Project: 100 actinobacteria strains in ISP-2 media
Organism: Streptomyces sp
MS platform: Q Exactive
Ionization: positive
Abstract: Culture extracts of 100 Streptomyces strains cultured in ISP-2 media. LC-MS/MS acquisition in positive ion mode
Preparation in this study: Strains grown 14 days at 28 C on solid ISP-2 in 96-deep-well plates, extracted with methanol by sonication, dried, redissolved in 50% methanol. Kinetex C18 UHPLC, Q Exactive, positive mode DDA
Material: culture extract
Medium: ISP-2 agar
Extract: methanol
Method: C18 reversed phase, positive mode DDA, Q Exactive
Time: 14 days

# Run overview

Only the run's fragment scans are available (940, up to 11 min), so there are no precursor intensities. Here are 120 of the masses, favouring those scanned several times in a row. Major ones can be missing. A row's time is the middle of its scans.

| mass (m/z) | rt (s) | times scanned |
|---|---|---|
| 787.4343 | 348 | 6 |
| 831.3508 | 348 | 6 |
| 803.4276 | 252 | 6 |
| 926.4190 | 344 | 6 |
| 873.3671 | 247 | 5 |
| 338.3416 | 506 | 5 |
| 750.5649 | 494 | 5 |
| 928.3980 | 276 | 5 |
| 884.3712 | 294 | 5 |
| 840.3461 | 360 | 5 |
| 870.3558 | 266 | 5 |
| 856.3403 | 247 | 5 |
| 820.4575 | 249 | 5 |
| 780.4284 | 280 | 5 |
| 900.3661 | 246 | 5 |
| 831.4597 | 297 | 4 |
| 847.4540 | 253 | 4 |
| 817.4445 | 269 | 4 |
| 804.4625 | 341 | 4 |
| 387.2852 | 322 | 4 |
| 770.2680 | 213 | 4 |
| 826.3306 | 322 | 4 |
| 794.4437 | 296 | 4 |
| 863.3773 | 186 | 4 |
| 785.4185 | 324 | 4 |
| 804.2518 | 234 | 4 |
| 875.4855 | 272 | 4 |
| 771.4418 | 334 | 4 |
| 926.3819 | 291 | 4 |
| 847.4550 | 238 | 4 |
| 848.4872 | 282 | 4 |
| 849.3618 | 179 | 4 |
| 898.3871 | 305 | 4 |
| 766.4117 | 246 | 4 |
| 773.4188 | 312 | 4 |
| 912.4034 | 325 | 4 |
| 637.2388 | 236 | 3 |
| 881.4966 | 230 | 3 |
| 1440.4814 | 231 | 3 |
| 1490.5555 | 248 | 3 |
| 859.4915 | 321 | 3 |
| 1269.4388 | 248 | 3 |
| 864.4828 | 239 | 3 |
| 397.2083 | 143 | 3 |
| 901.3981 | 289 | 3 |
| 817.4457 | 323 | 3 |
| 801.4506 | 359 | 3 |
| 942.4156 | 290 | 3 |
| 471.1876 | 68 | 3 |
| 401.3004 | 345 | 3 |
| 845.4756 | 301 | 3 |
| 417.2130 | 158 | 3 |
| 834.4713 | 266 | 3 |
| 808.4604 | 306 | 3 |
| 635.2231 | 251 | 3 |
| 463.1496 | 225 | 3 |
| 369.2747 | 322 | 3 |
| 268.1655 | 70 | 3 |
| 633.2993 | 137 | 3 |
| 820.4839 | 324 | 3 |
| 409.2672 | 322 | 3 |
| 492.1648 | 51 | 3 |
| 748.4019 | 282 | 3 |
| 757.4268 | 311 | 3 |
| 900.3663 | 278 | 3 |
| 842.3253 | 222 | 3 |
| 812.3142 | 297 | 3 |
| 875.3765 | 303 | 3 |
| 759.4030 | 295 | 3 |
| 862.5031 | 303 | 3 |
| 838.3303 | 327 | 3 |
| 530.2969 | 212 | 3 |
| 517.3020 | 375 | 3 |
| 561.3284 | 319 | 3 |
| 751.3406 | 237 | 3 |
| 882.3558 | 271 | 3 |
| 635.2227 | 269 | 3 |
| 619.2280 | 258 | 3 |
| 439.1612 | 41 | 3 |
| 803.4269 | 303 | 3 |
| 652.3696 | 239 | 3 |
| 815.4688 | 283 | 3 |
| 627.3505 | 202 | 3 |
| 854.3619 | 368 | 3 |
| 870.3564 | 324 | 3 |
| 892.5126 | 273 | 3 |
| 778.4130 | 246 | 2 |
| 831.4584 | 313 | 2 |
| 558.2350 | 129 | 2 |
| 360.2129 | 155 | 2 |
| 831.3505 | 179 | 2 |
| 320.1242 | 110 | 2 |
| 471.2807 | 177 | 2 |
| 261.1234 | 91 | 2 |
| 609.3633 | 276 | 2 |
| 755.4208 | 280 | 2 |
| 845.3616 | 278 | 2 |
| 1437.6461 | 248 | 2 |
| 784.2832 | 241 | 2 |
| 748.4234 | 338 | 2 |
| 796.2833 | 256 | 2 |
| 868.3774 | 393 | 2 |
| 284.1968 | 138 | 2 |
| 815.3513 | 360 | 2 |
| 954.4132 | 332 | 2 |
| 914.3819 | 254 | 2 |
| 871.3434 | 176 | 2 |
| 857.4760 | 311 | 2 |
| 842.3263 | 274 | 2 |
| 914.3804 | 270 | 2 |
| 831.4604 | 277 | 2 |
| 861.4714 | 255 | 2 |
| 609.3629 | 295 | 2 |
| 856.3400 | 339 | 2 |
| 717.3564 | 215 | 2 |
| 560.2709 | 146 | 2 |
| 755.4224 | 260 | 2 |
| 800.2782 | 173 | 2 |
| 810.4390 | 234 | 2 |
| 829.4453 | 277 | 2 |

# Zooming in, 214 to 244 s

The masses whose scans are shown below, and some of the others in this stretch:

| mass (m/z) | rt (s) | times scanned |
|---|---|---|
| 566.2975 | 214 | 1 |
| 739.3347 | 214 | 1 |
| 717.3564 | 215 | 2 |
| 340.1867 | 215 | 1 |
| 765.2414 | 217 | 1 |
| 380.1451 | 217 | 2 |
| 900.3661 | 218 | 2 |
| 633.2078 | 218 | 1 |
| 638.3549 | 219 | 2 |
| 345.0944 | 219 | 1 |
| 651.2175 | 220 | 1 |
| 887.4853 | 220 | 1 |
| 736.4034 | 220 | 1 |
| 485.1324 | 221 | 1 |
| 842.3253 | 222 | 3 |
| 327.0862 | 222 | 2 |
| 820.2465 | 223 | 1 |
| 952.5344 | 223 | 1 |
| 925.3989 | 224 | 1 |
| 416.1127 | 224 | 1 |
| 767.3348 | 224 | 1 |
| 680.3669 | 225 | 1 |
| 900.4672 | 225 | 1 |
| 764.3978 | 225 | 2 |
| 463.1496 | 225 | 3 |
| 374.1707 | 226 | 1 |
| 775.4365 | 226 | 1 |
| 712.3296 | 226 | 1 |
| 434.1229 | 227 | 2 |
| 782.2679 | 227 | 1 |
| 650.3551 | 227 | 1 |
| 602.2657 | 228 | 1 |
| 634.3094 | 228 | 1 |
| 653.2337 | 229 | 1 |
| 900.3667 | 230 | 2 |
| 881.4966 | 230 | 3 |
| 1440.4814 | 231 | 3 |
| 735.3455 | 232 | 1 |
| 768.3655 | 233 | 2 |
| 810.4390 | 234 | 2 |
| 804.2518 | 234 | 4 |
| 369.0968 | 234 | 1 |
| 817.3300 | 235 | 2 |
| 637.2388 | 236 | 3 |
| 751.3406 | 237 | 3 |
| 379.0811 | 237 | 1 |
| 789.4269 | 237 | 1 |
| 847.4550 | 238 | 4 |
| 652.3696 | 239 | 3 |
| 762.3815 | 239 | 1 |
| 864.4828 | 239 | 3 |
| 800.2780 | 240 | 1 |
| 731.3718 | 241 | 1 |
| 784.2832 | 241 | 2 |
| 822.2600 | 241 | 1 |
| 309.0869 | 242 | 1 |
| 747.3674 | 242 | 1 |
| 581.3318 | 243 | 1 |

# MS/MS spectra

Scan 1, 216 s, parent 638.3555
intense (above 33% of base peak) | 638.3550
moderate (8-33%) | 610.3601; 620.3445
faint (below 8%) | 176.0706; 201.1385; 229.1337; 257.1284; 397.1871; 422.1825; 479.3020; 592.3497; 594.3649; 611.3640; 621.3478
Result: Ion C34H48N5O7+, likely [M+H]+ of C34H47N5O7; structure open.
Annotated peaks: m/z 638.3550 C34H48N5O7+ precursor; m/z 620.3445 C34H46N5O6+ (H2O lost); m/z 610.3601 C33H48N5O6+ (CO lost); m/z 594.3649 C33H48N5O5+ (CO2 lost); m/z 592.3497 C33H46N5O5+ (CH2O2 lost); m/z 422.1825 C22H24N5O4+; m/z 397.1871 C21H25N4O4+; m/z 257.1284 C15H17N2O2+; m/z 229.1337 C14H17N2O+; m/z 201.1385 C13H17N2+; m/z 176.0706 C10H10NO2+

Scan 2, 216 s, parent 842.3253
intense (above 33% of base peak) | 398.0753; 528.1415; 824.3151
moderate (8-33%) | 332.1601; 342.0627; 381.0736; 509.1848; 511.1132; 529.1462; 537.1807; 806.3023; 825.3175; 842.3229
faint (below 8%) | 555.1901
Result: Precursor loses H2O to 824.3151, 2 H2O to 806.3023.

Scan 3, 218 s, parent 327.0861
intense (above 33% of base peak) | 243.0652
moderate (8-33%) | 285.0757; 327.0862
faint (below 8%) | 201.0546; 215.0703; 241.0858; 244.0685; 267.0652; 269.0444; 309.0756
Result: Ion C18H15O6+, likely [M+H]+ of C18H14O6; structure open.
Annotated peaks: m/z 327.0862 C18H15O6+ precursor; m/z 309.0756 C18H13O5+ (H2O lost); m/z 285.0757 C16H13O5+ (C2H2O lost); m/z 269.0444 C15H9O5+ (C3H6O lost); m/z 243.0652 C14H11O4+ (C4H4O2 lost)

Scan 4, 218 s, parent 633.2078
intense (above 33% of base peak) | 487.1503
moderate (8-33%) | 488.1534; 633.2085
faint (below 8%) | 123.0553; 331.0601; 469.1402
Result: Precursor loses C6H10O4 to 487.1503. Candidate ion formulas, none certain: C33H33N2O11+, score 0.11.

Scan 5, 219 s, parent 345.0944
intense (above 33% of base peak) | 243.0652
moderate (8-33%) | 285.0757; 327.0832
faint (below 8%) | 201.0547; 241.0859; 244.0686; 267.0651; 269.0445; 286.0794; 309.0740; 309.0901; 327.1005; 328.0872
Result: Tentative composition C16H18NaO7+.
Annotated peaks: m/z 327.0832 C16H16NaO6+ (H2O lost); m/z 285.0757 C16H13O5+; m/z 243.0652 C14H11O4+

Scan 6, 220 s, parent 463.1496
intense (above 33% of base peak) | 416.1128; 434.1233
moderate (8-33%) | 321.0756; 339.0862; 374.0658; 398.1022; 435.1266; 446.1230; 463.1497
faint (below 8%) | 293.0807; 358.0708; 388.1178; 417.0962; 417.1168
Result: Reads as iron adduct ion (FeC18H33NO9+).

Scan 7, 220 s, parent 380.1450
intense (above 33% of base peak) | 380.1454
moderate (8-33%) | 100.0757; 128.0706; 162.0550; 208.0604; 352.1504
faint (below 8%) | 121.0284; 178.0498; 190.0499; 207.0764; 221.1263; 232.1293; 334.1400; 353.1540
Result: Ion C17H22N3O7+, likely [M+H]+ of C17H21N3O7; structure open.
Annotated peaks: m/z 380.1454 C17H22N3O7+ precursor; m/z 352.1504 C16H22N3O6+ (CO lost); m/z 334.1400 C16H20N3O5+ (CH2O2 lost); m/z 232.1293 C9H18N3O4+; m/z 208.0604 C10H10NO4+; m/z 207.0764 C10H11N2O3+; m/z 190.0499 C10H8NO3+; m/z 178.0498 C9H8NO3+; m/z 162.0550 C9H8NO2+; m/z 128.0706 C6H10NO2+; m/z 121.0284 C7H5O2+; m/z 100.0757 C5H10NO+
Structure candidates for C17H21N3O7 [M+H]+, most likely first: O=CN(O)CCCCC(NC(=O)C1COC(c2ccccc2O)=N1)C(=O)O (in silico) 10%; something else 90%

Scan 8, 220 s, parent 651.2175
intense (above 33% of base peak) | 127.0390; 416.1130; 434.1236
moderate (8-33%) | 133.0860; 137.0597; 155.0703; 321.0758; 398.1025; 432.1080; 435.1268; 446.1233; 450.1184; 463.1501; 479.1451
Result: Fragments with one fitting formula: 133.0860 C6H13O3+, 127.0390 C6H7O3+. Often a marker: 133.0860 (polyethylene glycol unit); isomers are possible.

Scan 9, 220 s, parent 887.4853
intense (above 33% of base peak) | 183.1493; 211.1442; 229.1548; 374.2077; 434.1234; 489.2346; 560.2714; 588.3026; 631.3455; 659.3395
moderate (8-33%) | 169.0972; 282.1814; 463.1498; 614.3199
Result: Not annotated.

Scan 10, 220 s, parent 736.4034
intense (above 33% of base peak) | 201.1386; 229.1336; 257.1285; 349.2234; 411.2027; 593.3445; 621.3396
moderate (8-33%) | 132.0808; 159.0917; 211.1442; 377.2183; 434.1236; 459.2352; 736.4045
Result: Ion C38H54N7O8+, likely [M+H]+ of C38H53N7O8; structure open.
Annotated peaks: m/z 736.4045 C38H54N7O8+ precursor; m/z 434.1236 C24H20NO7+; m/z 257.1285 C15H17N2O2+; m/z 229.1336 C14H17N2O+; m/z 211.1442 C11H19N2O2+; m/z 201.1386 C13H17N2+; m/z 159.0917 C10H11N2+; m/z 132.0808 C9H10N+

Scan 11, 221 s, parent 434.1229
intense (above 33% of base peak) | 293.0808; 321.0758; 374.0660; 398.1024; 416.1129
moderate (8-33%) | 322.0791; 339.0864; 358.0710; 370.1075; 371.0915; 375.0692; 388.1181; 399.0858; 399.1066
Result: Composition C24H20NO7+; not identified further.
Annotated peaks: m/z 416.1129 C24H18NO6+ (H2O lost); m/z 399.0858 C24H15O6+ (H2O + NH3 lost); m/z 398.1024 C24H16NO5+ (2 H2O lost); m/z 388.1181 C23H18NO5+ (CH2O2 lost); m/z 374.0660 C21H12NO6+ (C3H8O lost); m/z 371.0915 C23H15O5+ (CH5NO2 lost); m/z 370.1075 C23H16NO4+ (CH2O2 + H2O lost); m/z 358.0710 C21H12NO5+ (C3H8O2 lost); m/z 339.0864 C19H15O6+ (C5H5NO lost); m/z 321.0758 C19H13O5+; m/z 293.0808 C18H13O4+

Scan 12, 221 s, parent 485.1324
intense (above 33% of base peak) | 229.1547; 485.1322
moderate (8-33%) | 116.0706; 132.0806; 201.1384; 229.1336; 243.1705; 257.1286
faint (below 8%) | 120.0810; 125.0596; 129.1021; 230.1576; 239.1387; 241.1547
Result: Fragments with one fitting formula: 132.0806 C9H10N+, 120.0810 C8H10N+, 116.0706 C5H10NO2+.

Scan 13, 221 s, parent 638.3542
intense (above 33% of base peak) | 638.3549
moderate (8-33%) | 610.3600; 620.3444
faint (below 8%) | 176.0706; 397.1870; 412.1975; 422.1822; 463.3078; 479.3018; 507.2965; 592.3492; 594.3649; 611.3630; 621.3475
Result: Ion C34H48N5O7+, likely [M+H]+ of C34H47N5O7; structure open.
Annotated peaks: m/z 638.3549 C34H48N5O7+ precursor; m/z 620.3444 C34H46N5O6+ (H2O lost); m/z 610.3600 C33H48N5O6+ (CO lost); m/z 594.3649 C33H48N5O5+ (CO2 lost); m/z 592.3492 C33H46N5O5+ (CH2O2 lost); m/z 507.2965 C29H39N4O4+; m/z 422.1822 C22H24N5O4+; m/z 412.1975 C21H26N5O4+; m/z 397.1870 C21H25N4O4+; m/z 176.0706 C10H10NO2+

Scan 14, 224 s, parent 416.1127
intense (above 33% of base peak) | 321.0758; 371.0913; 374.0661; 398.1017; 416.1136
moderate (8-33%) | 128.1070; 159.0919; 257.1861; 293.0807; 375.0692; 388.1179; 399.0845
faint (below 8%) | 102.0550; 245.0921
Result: Tentative composition C24H18NO6+.
Annotated peaks: m/z 416.1136 C24H18NO6+ precursor; m/z 399.0845 C24H15O6+ (NH3 lost); m/z 398.1017 C24H16NO5+ (H2O lost); m/z 388.1179 C23H18NO5+ (CO lost); m/z 374.0661 C21H12NO6+ (C3H6 lost); m/z 371.0913 C23H15O5+ (CH3NO lost); m/z 321.0758 C19H13O5+ (C5H5NO lost); m/z 293.0807 C18H13O4+; m/z 102.0550 C4H8NO2+

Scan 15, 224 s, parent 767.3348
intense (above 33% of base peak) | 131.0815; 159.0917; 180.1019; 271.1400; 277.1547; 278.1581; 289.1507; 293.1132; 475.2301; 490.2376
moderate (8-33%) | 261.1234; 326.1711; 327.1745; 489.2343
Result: Fragments with one fitting formula: 159.0917 C10H11N2+, 131.0815 C5H11N2O2+. Often a marker: 159.0917 (tryptophan immonium); isomers are possible.

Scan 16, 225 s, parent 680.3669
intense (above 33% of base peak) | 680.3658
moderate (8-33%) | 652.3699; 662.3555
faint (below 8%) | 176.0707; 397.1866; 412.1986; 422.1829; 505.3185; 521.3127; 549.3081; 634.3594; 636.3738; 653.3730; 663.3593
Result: Precursor loses H2O to 662.3555, CO to 652.3699, CH2O2 to 634.3594. Candidate ion formulas, none certain: C39H51N3NaO6+, score 0.25.

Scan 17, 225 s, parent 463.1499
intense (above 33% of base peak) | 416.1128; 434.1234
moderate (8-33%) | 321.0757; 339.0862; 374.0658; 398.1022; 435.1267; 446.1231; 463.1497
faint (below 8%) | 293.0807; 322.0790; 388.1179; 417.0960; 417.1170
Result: Reads as iron adduct ion (FeC18H33NO9+).

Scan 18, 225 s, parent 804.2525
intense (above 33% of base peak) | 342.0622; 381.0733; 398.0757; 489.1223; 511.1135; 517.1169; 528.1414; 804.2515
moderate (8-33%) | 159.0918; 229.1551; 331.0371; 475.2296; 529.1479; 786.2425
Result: Precursor loses H2O to 786.2425. Fragments with one fitting formula: 159.0918 C10H11N2+. Often a marker: 159.0918 (tryptophan immonium); isomers are possible.

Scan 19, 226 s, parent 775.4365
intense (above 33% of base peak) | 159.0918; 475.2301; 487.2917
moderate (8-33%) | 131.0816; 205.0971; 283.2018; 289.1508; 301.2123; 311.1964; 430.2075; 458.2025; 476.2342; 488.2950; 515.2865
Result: Fragments with one fitting formula: 159.0918 C10H11N2+, 131.0816 C5H11N2O2+. Often a marker: 159.0918 (tryptophan immonium); isomers are possible.

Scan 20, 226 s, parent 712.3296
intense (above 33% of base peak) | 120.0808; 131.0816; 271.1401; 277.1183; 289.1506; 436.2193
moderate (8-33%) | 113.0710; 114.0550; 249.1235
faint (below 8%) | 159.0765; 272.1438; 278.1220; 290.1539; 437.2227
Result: Fragments with one fitting formula: 159.0765 C6H11N2O3+, 131.0816 C5H11N2O2+, 120.0808 C8H10N+, 114.0550 C5H8NO2+, 113.0710 C5H9N2O+. Often a marker: 120.0808 (phenylalanine immonium); isomers are possible.

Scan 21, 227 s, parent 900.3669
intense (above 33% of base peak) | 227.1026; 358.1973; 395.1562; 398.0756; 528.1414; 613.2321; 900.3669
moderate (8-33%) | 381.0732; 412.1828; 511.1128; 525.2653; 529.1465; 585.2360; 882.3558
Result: Precursor loses H2O to 882.3558.

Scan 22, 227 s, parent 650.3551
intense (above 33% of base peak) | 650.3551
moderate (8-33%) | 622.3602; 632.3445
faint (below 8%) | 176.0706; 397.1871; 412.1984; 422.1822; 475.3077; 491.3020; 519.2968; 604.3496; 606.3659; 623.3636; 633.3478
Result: Precursor loses H2O to 632.3445, CO to 622.3602, CO2 to 606.3659, CH2O2 to 604.3496. Candidate ion formulas, none certain: C34H52NO11+, score 0.79. Top candidate: [M+H]+ of C34H51NO11. If C34H52NO11+: peaks explained: 632.3445 C34H50NO10+, 622.3602 C33H52NO10+, 606.3659 C33H52NO9+, 604.3496 C33H50NO9+, 519.2968 C29H43O8+, 491.3020 C28H43O7+, 422.1822 C21H28NO8+, 412.1984 C20H30NO8+, 397.1871 C20H29O8+, 176.0706 C10H10NO2+.

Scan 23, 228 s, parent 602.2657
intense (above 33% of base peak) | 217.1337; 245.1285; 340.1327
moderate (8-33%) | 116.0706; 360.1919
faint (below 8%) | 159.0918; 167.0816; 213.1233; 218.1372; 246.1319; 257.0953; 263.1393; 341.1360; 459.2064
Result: Ion C29H40N5O7S+, likely [M+H]+ of C29H39N5O7S; structure open.
Annotated peaks: m/z 459.2064 C23H31N4O4S+; m/z 340.1327 C15H22N3O4S+; m/z 263.1393 C14H19N2O3+; m/z 245.1285 C14H17N2O2+; m/z 217.1337 C13H17N2O+; m/z 213.1233 C10H17N2O3+; m/z 167.0816 C8H11N2O2+; m/z 159.0918 C10H11N2+; m/z 116.0706 C5H10NO2+
Structure candidates for C29H39N5O7S [M+H]+, most likely first: CSCCC(NC(=O)C1CCC(=O)N1)C(=O)N1CCCC1C(=O)NC(Cc1ccccc1)C(=O)N1CCCC1C(=O)O (in silico) 22%; something else 78%

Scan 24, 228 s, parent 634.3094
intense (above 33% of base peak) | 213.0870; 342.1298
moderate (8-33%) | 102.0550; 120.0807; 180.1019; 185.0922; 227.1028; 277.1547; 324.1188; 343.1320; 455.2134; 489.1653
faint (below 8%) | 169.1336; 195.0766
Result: Fragments with one fitting formula: 120.0807 C8H10N+, 102.0550 C4H8NO2+.

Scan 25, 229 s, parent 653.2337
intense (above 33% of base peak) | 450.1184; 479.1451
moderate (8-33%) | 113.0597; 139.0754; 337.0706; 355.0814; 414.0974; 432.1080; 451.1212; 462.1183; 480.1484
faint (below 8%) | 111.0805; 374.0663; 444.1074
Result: Tentative composition C33H37N2O12+.
Annotated peaks: m/z 479.1451 C25H23N2O8+; m/z 462.1183 C25H20NO8+; m/z 450.1184 C24H20NO8+; m/z 444.1074 C25H18NO7+; m/z 432.1080 C24H18NO7+; m/z 414.0974 C24H16NO6+; m/z 374.0663 C21H12NO6+; m/z 355.0814 C19H15O7+; m/z 337.0706 C19H13O6+; m/z 139.0754 C8H11O2+; m/z 113.0597 C6H9O2+; m/z 111.0805 C7H11O+

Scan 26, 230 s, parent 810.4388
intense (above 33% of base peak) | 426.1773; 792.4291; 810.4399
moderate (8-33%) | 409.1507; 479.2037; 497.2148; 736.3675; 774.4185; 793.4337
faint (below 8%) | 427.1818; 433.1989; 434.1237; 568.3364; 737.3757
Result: Precursor loses H2O to 792.4291, 2 H2O to 774.4185.

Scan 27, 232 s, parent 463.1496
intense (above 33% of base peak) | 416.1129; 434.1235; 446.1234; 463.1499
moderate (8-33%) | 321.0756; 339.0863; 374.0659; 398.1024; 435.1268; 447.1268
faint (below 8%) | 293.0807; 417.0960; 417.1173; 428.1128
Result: Reads as iron adduct ion (FeC18H33NO9+).

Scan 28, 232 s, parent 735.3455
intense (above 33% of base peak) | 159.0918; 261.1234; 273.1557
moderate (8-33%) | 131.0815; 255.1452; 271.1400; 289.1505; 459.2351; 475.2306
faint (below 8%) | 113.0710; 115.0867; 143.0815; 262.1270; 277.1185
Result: Fragments with one fitting formula: 159.0918 C10H11N2+, 143.0815 C6H11N2O2+, 131.0815 C5H11N2O2+, 115.0867 C5H11N2O+, 113.0710 C5H9N2O+. Often a marker: 159.0918 (tryptophan immonium); isomers are possible.

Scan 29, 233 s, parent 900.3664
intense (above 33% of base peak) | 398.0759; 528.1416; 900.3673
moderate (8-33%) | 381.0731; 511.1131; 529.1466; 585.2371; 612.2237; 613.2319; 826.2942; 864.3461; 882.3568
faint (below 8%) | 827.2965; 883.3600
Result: Precursor loses H2O to 882.3568, 2 H2O to 864.3461.

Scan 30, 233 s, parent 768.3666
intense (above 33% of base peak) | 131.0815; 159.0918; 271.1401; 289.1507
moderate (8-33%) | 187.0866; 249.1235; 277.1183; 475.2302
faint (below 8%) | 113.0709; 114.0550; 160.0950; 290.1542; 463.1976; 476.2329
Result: Fragments with one fitting formula: 159.0918 C10H11N2+, 131.0815 C5H11N2O2+, 113.0709 C5H9N2O+. Often a marker: 159.0918 (tryptophan immonium); isomers are possible.

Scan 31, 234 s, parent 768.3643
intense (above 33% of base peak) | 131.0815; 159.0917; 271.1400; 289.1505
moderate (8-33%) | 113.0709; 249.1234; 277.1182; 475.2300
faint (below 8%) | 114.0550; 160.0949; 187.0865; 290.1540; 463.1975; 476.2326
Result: Fragments with one fitting formula: 159.0917 C10H11N2+, 131.0815 C5H11N2O2+, 113.0709 C5H9N2O+. Often a marker: 159.0917 (tryptophan immonium); isomers are possible.

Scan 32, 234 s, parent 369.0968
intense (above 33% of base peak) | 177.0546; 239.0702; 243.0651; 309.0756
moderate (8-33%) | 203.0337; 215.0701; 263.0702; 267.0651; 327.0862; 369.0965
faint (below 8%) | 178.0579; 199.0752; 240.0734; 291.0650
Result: Ion C20H17O7+, likely [M+H]+ of C20H16O7; structure open.
Annotated peaks: m/z 369.0965 C20H17O7+ precursor; m/z 327.0862 C18H15O6+ (C2H2O lost); m/z 309.0756 C18H13O5+ (C2H4O2 lost); m/z 267.0651 C16H11O4+; m/z 263.0702 C17H11O3+; m/z 243.0651 C14H11O4+; m/z 239.0702 C15H11O3+; m/z 215.0701 C13H11O3+; m/z 203.0337 C11H7O4+; m/z 199.0752 C13H11O2+; m/z 177.0546 C10H9O3+
Structure candidates for C20H16O7 [M+H]+, most likely first: CC(=O)c1c(O)cc(O)cc1-c1c(O)cccc1Cc1cc(O)cc(=O)o1 48%; CC(=O)OC1=CC2=C3c4ccc(OC(C)=O)cc4OCC3(O)CC2=CC1=O 3%; CC(=O)c1c(O)cc(O)cc1-c1c(O)cccc1Cc1ccc(O)c(=O)o1 3%; something else 46%

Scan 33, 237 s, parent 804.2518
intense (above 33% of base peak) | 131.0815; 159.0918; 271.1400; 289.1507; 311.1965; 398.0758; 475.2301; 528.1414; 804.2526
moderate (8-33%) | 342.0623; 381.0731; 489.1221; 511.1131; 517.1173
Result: Fragments with one fitting formula: 159.0918 C10H11N2+, 131.0815 C5H11N2O2+. Often a marker: 159.0918 (tryptophan immonium); isomers are possible.

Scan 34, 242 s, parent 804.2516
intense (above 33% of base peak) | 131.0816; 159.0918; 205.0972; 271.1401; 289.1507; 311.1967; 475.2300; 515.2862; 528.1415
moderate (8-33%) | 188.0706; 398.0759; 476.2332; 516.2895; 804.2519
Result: Fragments with one fitting formula: 159.0918 C10H11N2+, 131.0816 C5H11N2O2+. Often a marker: 159.0918 (tryptophan immonium); isomers are possible.

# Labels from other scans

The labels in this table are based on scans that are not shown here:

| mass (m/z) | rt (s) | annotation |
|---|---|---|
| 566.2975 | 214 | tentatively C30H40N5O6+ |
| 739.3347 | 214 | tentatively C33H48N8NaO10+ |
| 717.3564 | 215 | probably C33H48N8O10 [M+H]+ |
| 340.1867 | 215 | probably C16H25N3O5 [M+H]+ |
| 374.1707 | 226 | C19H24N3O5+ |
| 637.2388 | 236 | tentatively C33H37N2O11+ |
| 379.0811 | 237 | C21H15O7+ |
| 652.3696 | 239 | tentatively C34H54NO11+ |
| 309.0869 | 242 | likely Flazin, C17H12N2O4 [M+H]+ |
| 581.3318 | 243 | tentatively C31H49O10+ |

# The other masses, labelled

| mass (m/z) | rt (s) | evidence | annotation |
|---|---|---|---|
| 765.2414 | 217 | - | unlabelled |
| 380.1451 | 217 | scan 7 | probably C17H21N3O7 [M+H]+ |
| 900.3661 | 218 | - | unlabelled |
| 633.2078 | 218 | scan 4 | unlabelled |
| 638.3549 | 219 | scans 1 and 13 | probably C34H47N5O7 [M+H]+ |
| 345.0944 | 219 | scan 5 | tentatively C16H18NaO7+ |
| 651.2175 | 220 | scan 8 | unlabelled |
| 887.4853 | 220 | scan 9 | unlabelled |
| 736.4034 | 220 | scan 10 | probably C38H53N7O8 [M+H]+ |
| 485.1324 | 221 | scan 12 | unlabelled |
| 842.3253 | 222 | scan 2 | unlabelled |
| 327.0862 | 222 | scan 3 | probably C18H14O6 [M+H]+ |
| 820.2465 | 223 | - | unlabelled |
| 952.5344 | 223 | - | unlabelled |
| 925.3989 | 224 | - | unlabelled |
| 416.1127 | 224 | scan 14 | tentatively C24H18NO6+ |
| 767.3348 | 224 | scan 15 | unlabelled |
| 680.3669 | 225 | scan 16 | unlabelled |
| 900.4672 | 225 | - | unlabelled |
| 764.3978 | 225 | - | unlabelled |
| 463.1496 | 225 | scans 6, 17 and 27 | probably an iron adduct ion |
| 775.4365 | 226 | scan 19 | unlabelled |
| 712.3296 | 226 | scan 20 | unlabelled |
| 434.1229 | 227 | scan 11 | C24H20NO7+ |
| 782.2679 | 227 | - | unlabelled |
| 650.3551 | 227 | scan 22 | unlabelled |
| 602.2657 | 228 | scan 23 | probably C29H39N5O7S [M+H]+ |
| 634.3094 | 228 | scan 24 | unlabelled |
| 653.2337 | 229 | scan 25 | tentatively C33H37N2O12+ |
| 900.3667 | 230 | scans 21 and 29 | unlabelled |
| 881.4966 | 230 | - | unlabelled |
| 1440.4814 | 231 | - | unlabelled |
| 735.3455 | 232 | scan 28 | unlabelled |
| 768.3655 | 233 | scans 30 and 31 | unlabelled |
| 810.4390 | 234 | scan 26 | unlabelled |
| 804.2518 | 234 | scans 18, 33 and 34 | unlabelled |
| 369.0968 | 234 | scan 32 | probably C20H16O7 [M+H]+ |
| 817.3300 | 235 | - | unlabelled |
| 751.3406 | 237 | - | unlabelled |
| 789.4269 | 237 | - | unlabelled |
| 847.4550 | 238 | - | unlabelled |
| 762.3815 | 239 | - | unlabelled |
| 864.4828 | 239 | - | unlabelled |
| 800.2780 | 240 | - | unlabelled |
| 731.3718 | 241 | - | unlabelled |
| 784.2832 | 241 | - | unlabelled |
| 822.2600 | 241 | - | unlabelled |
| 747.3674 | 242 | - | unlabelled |